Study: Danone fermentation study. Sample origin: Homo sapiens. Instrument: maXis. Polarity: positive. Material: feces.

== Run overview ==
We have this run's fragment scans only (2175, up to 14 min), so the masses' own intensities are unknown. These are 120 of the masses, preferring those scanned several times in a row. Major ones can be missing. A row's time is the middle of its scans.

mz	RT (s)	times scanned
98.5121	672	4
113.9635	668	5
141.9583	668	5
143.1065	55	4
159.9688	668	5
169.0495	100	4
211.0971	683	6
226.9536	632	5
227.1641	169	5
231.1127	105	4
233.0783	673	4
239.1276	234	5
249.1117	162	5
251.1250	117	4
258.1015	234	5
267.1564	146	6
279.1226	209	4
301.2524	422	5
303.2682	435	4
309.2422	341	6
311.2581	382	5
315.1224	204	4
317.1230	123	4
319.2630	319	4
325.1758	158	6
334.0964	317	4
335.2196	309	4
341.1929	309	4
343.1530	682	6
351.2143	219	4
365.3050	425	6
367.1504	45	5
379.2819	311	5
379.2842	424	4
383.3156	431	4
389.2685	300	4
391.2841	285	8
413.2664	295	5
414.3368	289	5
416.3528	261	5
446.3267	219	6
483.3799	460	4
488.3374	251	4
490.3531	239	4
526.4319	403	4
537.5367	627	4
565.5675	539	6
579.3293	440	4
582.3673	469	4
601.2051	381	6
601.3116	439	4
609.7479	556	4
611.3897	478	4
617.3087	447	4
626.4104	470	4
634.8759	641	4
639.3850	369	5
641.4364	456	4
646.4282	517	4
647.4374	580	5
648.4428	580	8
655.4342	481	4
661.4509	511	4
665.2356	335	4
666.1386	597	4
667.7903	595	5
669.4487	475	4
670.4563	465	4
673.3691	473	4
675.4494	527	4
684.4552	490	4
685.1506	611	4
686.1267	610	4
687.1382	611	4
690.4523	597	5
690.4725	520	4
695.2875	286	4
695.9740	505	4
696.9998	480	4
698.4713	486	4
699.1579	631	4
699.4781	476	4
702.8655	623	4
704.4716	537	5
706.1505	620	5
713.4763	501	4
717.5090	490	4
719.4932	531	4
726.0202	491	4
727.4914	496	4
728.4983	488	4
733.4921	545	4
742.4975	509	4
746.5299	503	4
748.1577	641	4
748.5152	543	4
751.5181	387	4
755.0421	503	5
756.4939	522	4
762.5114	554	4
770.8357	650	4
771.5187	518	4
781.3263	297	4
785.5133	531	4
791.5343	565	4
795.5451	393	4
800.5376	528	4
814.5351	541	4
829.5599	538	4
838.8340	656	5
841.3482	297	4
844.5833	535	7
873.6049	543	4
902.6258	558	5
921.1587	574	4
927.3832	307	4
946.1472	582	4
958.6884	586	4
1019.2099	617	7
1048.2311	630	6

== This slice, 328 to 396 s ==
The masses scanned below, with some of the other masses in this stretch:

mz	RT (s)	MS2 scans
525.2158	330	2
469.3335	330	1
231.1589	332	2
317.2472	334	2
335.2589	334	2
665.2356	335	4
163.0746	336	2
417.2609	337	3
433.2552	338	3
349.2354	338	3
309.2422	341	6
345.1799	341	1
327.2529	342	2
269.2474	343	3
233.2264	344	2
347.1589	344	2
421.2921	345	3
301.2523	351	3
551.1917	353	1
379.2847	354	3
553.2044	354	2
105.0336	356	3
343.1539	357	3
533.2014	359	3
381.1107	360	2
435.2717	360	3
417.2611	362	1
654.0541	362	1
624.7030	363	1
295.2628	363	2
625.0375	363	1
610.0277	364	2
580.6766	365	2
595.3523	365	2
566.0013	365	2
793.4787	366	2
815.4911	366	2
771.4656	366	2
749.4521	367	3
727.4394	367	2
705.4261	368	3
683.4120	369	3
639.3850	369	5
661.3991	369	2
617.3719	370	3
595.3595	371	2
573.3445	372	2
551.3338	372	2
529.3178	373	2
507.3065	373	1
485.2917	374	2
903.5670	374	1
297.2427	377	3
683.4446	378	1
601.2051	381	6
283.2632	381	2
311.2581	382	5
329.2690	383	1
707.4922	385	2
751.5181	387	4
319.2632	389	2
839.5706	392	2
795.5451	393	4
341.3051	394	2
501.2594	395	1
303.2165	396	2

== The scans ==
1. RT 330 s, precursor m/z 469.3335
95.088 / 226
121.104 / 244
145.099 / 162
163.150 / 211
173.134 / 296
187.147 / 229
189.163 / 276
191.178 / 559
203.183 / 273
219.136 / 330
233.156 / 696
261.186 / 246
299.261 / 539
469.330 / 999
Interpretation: No annotation.

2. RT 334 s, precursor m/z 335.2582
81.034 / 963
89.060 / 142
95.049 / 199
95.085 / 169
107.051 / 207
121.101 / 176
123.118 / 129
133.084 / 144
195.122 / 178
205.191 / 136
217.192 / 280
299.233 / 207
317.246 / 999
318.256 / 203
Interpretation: Composition C21H35O3+; not identified further.
Annotated peaks:
  81.034 C5H5O+
  95.049 C6H7O+
  95.085 C7H11+
  121.101 C9H13+
  317.246 C21H33O2+ loss of H2O
  318.256 C21H34O2+•
Ranked candidates for C21H34O3 [M+H]+:
  CC(=O)C1(O)CCC2C3CCC4CC(O)CCC4(C)C3CCC21C 0.13
  CC12CCC3C(CCC4CC(O)CCC43C)C1CCC2CC(=O)O 0.05
  11-Keto-pregnanediol, CC(O)C1CCC2C3CCC4CC(O)CCC4(C)C3C(=O)CC12C 0.03
  something else 0.79

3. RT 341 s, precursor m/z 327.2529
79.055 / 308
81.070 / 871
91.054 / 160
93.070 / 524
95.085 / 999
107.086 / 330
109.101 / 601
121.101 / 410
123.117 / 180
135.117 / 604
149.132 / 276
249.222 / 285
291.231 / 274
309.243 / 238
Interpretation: Ion C19H35O4+, likely [M+H]+ of C19H34O4; structure open. Likely class: Fatty Acyls.
Annotated peaks:
  79.055 C6H7+
  81.070 C6H9+
  91.054 C7H7+
  93.070 C7H9+
  95.085 C7H11+
  107.086 C8H11+
  109.101 C8H13+
  121.101 C9H13+
  123.117 C9H15+
  135.117 C10H15+ loss of C9H20O4
  149.132 C11H17+ loss of C8H18O4
  249.222 C17H29O+ loss of C2H6O3
  291.231 C19H31O2+ loss of 2 H2O
  309.243 C19H33O3+ loss of H2O

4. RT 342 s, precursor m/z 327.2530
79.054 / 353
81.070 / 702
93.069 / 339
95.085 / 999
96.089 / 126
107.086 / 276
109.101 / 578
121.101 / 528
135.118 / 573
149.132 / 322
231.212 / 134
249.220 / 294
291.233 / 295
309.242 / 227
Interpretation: Ion C19H35O4+, likely [M+H]+ of C19H34O4; structure open. Likely class: Fatty Acyls.
Annotated peaks:
  79.054 C6H7+
  81.070 C6H9+
  93.069 C7H9+
  95.085 C7H11+
  107.086 C8H11+
  109.101 C8H13+
  121.101 C9H13+
  135.118 C10H15+ loss of C9H20O4
  149.132 C11H17+ loss of C8H18O4
  249.220 C17H29O+ loss of C2H6O3
  291.233 C19H31O2+ loss of 2 H2O
  309.242 C19H33O3+ loss of H2O

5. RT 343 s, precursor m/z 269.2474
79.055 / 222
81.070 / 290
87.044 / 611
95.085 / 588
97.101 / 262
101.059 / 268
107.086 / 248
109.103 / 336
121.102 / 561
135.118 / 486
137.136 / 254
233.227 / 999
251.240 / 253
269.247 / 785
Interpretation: Composition C17H33O2+; not identified further.
Annotated peaks:
  81.070 C6H9+ loss of C11H24O2
  87.044 C4H7O2+ loss of C13H26
  95.085 C7H11+ loss of C10H22O2
  97.101 C7H13+ loss of C10H20O2
  101.059 C5H9O2+ loss of C12H24
  107.086 C8H11+
  121.102 C9H13+
  233.227 C17H29+ loss of 2 H2O
  269.247 precursor

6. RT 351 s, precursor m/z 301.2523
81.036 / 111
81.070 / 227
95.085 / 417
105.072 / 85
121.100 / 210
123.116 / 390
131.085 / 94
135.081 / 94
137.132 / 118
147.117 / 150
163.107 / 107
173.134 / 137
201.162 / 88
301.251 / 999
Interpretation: Composition C21H33O+; not identified further.
Annotated peaks:
  81.070 C6H9+
  95.085 C7H11+
  123.116 C9H15+ loss of C12H18O
  131.085 C10H11+ loss of C11H22O
  135.081 C9H11O+ loss of C12H22
  137.132 C10H17+ loss of C11H16O
  147.117 C11H15+ loss of C10H18O
  301.251 precursor
Ranked candidates for C21H32O [M+H]+:
  Allylestrenol, C=CCC1(O)CCC2C3CCC4=CCCCC4C3CCC21C 0.24
  COCC=C(C)C=CC=C(C)C=CC1=C(C)CCCC1(C)C 0.06
  something else 0.70

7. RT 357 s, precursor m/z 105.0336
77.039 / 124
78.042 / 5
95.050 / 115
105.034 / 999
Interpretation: Ion C7H5O+, likely [M+H]+ of C7H4O; structure open. A better scan would help confirm this.
Annotated peaks:
  77.039 C6H5+ loss of CO
  105.034 precursor

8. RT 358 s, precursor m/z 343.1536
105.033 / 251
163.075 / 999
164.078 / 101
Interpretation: [M+H]+ of C20H22O5; probably Di(propylene glycol) dibenzoate, CC(COCC(C)OC(=O)c1ccccc1)OC(=O)c1ccccc1 or a near isomer. Likely class: Benzene and substituted derivatives.
Annotated peaks:
  105.033 C7H5O+
  163.075 C10H11O2+ loss of C10H12O3
Ranked candidates for C20H22O5 [M+H]+:
  Di(propylene glycol) dibenzoate, CC(COCC(C)OC(=O)c1ccccc1)OC(=O)c1ccccc1 0.34
  2-(2-benzoyloxypropoxy)propyl benzoate, CC(COC(=O)c1ccccc1)OCC(C)OC(=O)c1ccccc1 0.11
  3-(3-benzoyloxypropoxy)propyl benzoate, O=C(OCCCOCCCOC(=O)c1ccccc1)c1ccccc1 0.10
  2-(1-benzoyloxypropan-2-yloxy)propyl benzoate, CC(COC(=O)c1ccccc1)OC(C)COC(=O)c1ccccc1 0.09
  something else 0.36

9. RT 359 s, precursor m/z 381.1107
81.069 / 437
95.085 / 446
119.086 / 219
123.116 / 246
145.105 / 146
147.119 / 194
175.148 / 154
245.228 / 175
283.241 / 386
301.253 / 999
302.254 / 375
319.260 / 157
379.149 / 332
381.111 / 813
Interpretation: Comes out with scan 8, and together they fit one molecule, C20H22O5, as [M+H]+ there and [M+K]+ here. Without that clue: Small ions: 123.116 C9H15+, 119.086 C9H11+, 95.085 C7H11+, 81.069 C6H9+.

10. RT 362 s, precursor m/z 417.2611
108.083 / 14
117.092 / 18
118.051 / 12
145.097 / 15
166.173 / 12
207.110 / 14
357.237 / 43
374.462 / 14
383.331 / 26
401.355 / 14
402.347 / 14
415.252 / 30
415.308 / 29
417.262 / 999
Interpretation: Ion formula probably C23H38NaO5+. A better scan would help confirm this.

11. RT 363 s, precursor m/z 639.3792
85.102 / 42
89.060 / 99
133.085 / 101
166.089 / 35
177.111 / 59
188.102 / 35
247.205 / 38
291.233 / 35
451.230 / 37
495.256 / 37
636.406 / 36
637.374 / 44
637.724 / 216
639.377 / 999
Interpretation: Small ions: 89.060 C4H9O2+, 85.102 C6H13+. Possible markers: 89.060 (polyethylene glycol unit).

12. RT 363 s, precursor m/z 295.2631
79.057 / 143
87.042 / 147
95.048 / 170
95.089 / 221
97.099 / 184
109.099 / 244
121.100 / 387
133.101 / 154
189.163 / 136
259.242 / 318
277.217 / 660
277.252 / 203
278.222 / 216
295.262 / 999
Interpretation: Composition C19H35O2+; not identified further.

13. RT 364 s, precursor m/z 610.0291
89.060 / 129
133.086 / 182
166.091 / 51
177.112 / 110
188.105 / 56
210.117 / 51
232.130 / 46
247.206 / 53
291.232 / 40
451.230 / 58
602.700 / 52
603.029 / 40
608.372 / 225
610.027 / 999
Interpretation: Small ions: 89.060 C4H9O2+. Possible markers: 89.060 (polyethylene glycol unit).

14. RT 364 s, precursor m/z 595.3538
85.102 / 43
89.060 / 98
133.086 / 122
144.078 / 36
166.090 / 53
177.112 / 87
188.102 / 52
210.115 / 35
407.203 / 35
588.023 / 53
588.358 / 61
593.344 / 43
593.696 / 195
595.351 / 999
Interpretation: Small ions: 89.060 C4H9O2+, 85.102 C6H13+. Possible markers: 89.060 (polyethylene glycol unit).

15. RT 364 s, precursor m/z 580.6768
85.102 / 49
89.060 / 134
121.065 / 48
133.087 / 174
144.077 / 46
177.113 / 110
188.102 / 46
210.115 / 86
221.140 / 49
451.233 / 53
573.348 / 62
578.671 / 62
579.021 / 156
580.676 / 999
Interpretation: Small ions: 133.087 C6H13O3+, 121.065 C8H9O+, 89.060 C4H9O2+. Possible markers: 133.087 (polyethylene glycol unit), 89.060 (polyethylene glycol unit).

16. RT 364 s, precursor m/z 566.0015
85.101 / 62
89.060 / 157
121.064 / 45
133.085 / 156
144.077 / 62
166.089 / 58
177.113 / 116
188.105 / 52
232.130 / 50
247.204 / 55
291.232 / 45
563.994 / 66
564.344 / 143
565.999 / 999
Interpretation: Small ions: 89.060 C4H9O2+, 85.101 C6H13+. Possible markers: 89.060 (polyethylene glycol unit).

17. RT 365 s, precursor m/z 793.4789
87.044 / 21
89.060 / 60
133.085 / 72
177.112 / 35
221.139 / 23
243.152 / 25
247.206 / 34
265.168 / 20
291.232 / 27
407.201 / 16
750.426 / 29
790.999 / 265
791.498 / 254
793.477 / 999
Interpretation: Small ions: 89.060 C4H9O2+, 87.044 C4H7O2+. Possible markers: 89.060 (polyethylene glycol unit).

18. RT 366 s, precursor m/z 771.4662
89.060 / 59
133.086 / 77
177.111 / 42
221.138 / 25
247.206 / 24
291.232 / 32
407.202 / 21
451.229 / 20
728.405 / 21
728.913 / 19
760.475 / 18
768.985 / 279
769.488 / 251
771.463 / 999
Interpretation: Small ions: 133.086 C6H13O3+, 89.060 C4H9O2+. Possible markers: 133.086 (polyethylene glycol unit), 89.060 (polyethylene glycol unit).

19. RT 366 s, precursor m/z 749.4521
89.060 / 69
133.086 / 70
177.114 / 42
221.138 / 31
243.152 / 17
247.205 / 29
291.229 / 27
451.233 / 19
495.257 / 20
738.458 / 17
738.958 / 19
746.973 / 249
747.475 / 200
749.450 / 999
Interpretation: Small ions: 89.060 C4H9O2+. Possible markers: 89.060 (polyethylene glycol unit).

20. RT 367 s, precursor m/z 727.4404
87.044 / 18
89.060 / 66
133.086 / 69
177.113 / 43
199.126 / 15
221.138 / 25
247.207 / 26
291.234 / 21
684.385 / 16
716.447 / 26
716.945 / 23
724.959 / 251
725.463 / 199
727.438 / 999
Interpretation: Small ions: 133.086 C6H13O3+, 89.060 C4H9O2+, 87.044 C4H7O2+. Possible markers: 133.086 (polyethylene glycol unit), 89.060 (polyethylene glycol unit).

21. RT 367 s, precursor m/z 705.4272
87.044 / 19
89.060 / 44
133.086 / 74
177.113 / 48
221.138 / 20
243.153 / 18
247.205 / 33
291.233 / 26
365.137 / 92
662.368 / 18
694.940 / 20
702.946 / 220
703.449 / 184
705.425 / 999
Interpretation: Small ions: 133.086 C6H13O3+, 89.060 C4H9O2+, 87.044 C4H7O2+. Possible markers: 133.086 (polyethylene glycol unit), 89.060 (polyethylene glycol unit).

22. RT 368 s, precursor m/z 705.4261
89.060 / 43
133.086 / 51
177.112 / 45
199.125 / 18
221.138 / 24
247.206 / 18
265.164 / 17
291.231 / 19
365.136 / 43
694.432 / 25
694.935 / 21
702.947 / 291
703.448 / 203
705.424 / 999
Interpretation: Small ions: 133.086 C6H13O3+, 89.060 C4H9O2+. Possible markers: 133.086 (polyethylene glycol unit).

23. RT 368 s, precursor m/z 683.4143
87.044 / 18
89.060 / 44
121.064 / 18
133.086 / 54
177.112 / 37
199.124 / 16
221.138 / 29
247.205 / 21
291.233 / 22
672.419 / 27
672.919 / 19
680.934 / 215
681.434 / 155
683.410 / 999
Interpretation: Small ions: 89.060 C4H9O2+, 87.044 C4H7O2+. Possible markers: 89.060 (polyethylene glycol unit).

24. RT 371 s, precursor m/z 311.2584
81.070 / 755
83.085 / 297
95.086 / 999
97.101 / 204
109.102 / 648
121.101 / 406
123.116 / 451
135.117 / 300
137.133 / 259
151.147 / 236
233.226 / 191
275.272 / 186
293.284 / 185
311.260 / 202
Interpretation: Composition C19H35O3+; not identified further. Likely class: Fatty Acyls.
Annotated peaks:
  81.070 C6H9+
  83.085 C6H11+
  95.086 C7H11+
  97.101 C7H13+
  109.102 C8H13+
  121.101 C9H13+ loss of C10H22O3
  123.116 C9H15+ loss of C10H20O3
  135.117 C10H15+ loss of C9H20O3
  137.133 C10H17+ loss of C9H18O3
  151.147 C11H19+ loss of C8H16O3
  233.226 C17H29+ loss of C2H6O3
  311.260 precursor

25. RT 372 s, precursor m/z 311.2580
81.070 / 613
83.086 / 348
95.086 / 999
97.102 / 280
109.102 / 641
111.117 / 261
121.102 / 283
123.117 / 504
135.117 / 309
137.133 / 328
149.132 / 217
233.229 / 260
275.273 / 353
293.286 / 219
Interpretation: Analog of Avocadene 2-acetate (C=CCCCCCCCCCCCC(O)CC(CO)OC(C)=O); mass difference -18.0106, -H2O. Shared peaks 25, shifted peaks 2. Ion formula C19H35O3+. The formula is firmer than the structure.
Annotated peaks:
  81.070 C6H9+
  83.086 C6H11+
  95.086 C7H11+
  97.102 C7H13+
  109.102 C8H13+
  111.117 C8H15+
  121.102 C9H13+ loss of C10H22O3
  123.117 C9H15+ loss of C10H20O3
  135.117 C10H15+ loss of C9H20O3
  137.133 C10H17+ loss of C9H18O3
  149.132 C11H17+ loss of C8H18O3

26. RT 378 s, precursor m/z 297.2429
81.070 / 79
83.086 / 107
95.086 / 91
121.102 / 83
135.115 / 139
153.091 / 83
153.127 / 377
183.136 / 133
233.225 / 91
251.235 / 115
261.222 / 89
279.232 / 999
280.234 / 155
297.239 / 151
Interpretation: Ion C18H33O3+, likely [M+H]+ of C18H32O3; structure open.
Annotated peaks:
  81.070 C6H9+
  83.086 C6H11+
  95.086 C7H11+
  153.091 C9H13O2+ loss of C9H20O
  153.127 C10H17O+ loss of C8H16O2
  233.225 C17H29+ loss of CH2O2 + H2O
  261.222 C18H29O+ loss of 2 H2O
  279.232 C18H31O2+ loss of H2O
  297.239 precursor

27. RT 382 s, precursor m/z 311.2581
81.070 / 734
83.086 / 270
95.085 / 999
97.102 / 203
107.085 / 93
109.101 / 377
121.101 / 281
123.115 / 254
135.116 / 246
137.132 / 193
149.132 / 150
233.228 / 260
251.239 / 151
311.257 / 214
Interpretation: Composition C19H35O3+; not identified further. Likely class: Fatty Acyls.
Annotated peaks:
  81.070 C6H9+
  83.086 C6H11+
  95.085 C7H11+
  97.102 C7H13+
  107.085 C8H11+
  109.101 C8H13+
  121.101 C9H13+ loss of C10H22O3
  135.116 C10H15+ loss of C9H20O3
  137.132 C10H17+ loss of C9H18O3
  149.132 C11H17+ loss of C8H18O3
  311.257 precursor

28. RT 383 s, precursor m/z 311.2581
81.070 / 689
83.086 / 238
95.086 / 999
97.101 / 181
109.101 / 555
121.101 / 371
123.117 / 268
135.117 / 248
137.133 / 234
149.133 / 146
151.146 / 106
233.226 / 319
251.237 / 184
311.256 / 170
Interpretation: Composition C19H35O3+; not identified further. Likely class: Fatty Acyls.
Annotated peaks:
  81.070 C6H9+
  83.086 C6H11+
  95.086 C7H11+
  97.101 C7H13+
  109.101 C8H13+
  121.101 C9H13+ loss of C10H22O3
  123.117 C9H15+ loss of C10H20O3
  135.117 C10H15+ loss of C9H20O3
  137.133 C10H17+ loss of C9H18O3
  233.226 C17H29+ loss of C2H6O3
  251.237 C17H31O+ loss of C2H4O2
  311.256 precursor

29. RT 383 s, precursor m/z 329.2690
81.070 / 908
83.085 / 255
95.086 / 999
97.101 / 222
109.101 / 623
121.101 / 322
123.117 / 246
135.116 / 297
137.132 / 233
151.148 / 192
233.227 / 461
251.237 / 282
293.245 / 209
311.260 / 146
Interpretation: [M+H]+ of C19H36O4; a weak lead is Avocadene 1-acetate, C=CCCCCCCCCCCCC(O)CC(O)COC(C)=O or something close to it. Likely class: Fatty Acyls.
Annotated peaks:
  81.070 C6H9+
  83.085 C6H11+
  95.086 C7H11+
  97.101 C7H13+
  109.101 C8H13+
  121.101 C9H13+
  123.117 C9H15+
  135.116 C10H15+
  137.132 C10H17+ loss of C9H20O4
  151.148 C11H19+ loss of C8H18O4
  233.227 C17H29+
  251.237 C17H31O+ loss of C2H6O3

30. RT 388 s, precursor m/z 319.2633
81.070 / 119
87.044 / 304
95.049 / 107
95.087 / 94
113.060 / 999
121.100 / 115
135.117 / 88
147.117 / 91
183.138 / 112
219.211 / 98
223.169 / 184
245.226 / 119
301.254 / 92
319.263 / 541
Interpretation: Composition C21H35O2+; not identified further.
Annotated peaks:
  81.070 C6H9+
  87.044 C4H7O2+
  95.049 C6H7O+
  113.060 C6H9O2+
  121.100 C9H13+ loss of C12H22O2
  135.117 C10H15+ loss of C11H20O2
  147.117 C11H15+ loss of C10H20O2
  183.138 C11H19O2+ loss of C10H16
  219.211 C16H27+ loss of C5H8O2
  223.169 C14H23O2+ loss of C7H12
  245.226 C18H29+ loss of C3H6O2
  301.254 C21H33O+ loss of H2O
  319.263 precursor

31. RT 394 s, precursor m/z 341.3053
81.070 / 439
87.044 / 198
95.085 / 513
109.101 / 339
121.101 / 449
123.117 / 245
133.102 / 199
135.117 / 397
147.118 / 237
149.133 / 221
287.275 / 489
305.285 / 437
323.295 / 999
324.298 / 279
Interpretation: Ion C21H41O3+, likely [M+H]+ of C21H40O3; structure open.
Annotated peaks:
  81.070 C6H9+
  87.044 C4H7O2+
  95.085 C7H11+
  109.101 C8H13+
  121.101 C9H13+
  123.117 C9H15+
  133.102 C10H13+
  135.117 C10H15+
  287.275 C21H35+ loss of 3 H2O
  323.295 C21H39O2+ loss of H2O
Ranked candidates for C21H40O3 [M+H]+:
  henicosa-12,15-diene-1,2,4-triol, CCCCCC=CCC=CCCCCCCCC(O)CC(O)CO 0.27
  henicosa-12,15-diene-1,2,3-triol, CCCCCC=CCC=CCCCCCCCCC(O)C(O)CO 0.05
  something else 0.68

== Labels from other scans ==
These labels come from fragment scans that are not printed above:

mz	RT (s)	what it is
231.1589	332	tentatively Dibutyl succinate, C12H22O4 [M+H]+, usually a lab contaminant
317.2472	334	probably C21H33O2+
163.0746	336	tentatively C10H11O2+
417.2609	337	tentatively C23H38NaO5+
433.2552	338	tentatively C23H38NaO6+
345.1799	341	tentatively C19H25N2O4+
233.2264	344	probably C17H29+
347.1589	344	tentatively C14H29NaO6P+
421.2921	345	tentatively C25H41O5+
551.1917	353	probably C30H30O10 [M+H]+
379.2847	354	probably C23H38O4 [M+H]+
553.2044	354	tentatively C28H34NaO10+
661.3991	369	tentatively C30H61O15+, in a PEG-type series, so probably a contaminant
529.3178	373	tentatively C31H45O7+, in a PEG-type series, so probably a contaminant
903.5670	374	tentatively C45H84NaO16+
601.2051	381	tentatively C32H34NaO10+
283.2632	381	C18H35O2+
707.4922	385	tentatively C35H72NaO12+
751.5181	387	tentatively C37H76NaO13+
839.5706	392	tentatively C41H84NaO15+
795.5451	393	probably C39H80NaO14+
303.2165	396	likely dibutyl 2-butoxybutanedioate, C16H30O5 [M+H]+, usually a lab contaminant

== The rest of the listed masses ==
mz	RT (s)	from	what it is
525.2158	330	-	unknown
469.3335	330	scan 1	unknown
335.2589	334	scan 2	C21H35O3+
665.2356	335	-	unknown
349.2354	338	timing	probably [M+Na]+ of the molecule that gives 327.2529 (C19H34O4)
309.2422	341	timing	probably [M+H-H2O]+ of the molecule that gives 327.2529 (C19H34O4)
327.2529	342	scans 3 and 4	probably C19H34O4 [M+H]+
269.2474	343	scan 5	C17H33O2+
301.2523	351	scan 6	C21H33O+
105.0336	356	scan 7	probably C7H4O [M+H]+
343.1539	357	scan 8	likely Di(propylene glycol) dibenzoate or an isomer, C20H22O5 [M+H]+, usually a lab contaminant
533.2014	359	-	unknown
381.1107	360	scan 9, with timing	probably [M+K]+ of the molecule that gives 343.1539 (likely Di(propylene glycol) dibenzoate or an isomer), usually a lab contaminant
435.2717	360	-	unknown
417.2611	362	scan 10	tentatively C23H38NaO5+
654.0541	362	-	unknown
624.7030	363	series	likely a PEG-type polymer or detergent, in a series with steps of C2H4O
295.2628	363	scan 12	probably C19H35O2+
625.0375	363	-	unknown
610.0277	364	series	likely a PEG-type polymer or detergent, in a series with steps of C2H4O
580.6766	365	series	likely a PEG-type polymer or detergent, in a series with steps of C2H4O
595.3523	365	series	likely a PEG-type polymer or detergent, in a series with steps of C2H4O
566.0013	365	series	likely a PEG-type polymer or detergent, in a series with steps of C2H4O
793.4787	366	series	likely a PEG-type polymer or detergent, in a series with steps of C2H4O
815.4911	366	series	likely a PEG-type polymer or detergent, in a series with steps of C2H4O
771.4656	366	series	likely a PEG-type polymer or detergent, in a series with steps of C2H4O
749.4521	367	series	likely a PEG-type polymer or detergent, in a series with steps of C2H4O
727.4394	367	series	likely a PEG-type polymer or detergent, in a series with steps of C2H4O
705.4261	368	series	likely a PEG-type polymer or detergent, in a series with steps of C2H4O
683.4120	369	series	likely a PEG-type polymer or detergent, in a series with steps of C2H4O
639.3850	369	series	likely a PEG-type polymer or detergent, in a series with steps of C2H4O
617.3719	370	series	likely a PEG-type polymer or detergent, in a series with steps of C2H4O
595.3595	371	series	likely a PEG-type polymer or detergent, in a series with steps of C2H4O
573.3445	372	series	likely a PEG-type polymer or detergent, in a series with steps of C2H4O
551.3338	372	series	likely a PEG-type polymer or detergent, in a series with steps of C2H4O
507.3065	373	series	likely a PEG-type polymer or detergent, in a series with steps of C2H4O
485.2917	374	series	likely a PEG-type polymer or detergent, in a series with steps of C2H4O
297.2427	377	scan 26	probably C18H32O3 [M+H]+
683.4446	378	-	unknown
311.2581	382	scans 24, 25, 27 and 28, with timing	probably [M+H-H2O]+ of the molecule that gives 329.2690 (tentatively Avocadene 1-acetate or an isomer)
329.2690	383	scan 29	tentatively Avocadene 1-acetate or an isomer, C19H36O4 [M+H]+
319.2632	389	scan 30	C21H35O2+
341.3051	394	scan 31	probably C21H40O3 [M+H]+
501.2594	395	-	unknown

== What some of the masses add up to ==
- At 342 s, 3 masses probably come from one molecule, C19H34O4: 327.2529 [M+H]+, 349.2354 [M+Na]+ and 309.2422 [M+H-H2O]+.
- At 357 s, 2 masses probably come from one molecule, likely Di(propylene glycol) dibenzoate or an isomer (C20H22O5), usually a lab contaminant: 343.1539 [M+H]+ and 381.1107 [M+K]+.
- At 383 s, 2 masses probably come from one molecule, tentatively Avocadene 1-acetate or an isomer (C19H36O4): 329.2690 [M+H]+ and 311.2581 [M+H-H2O]+.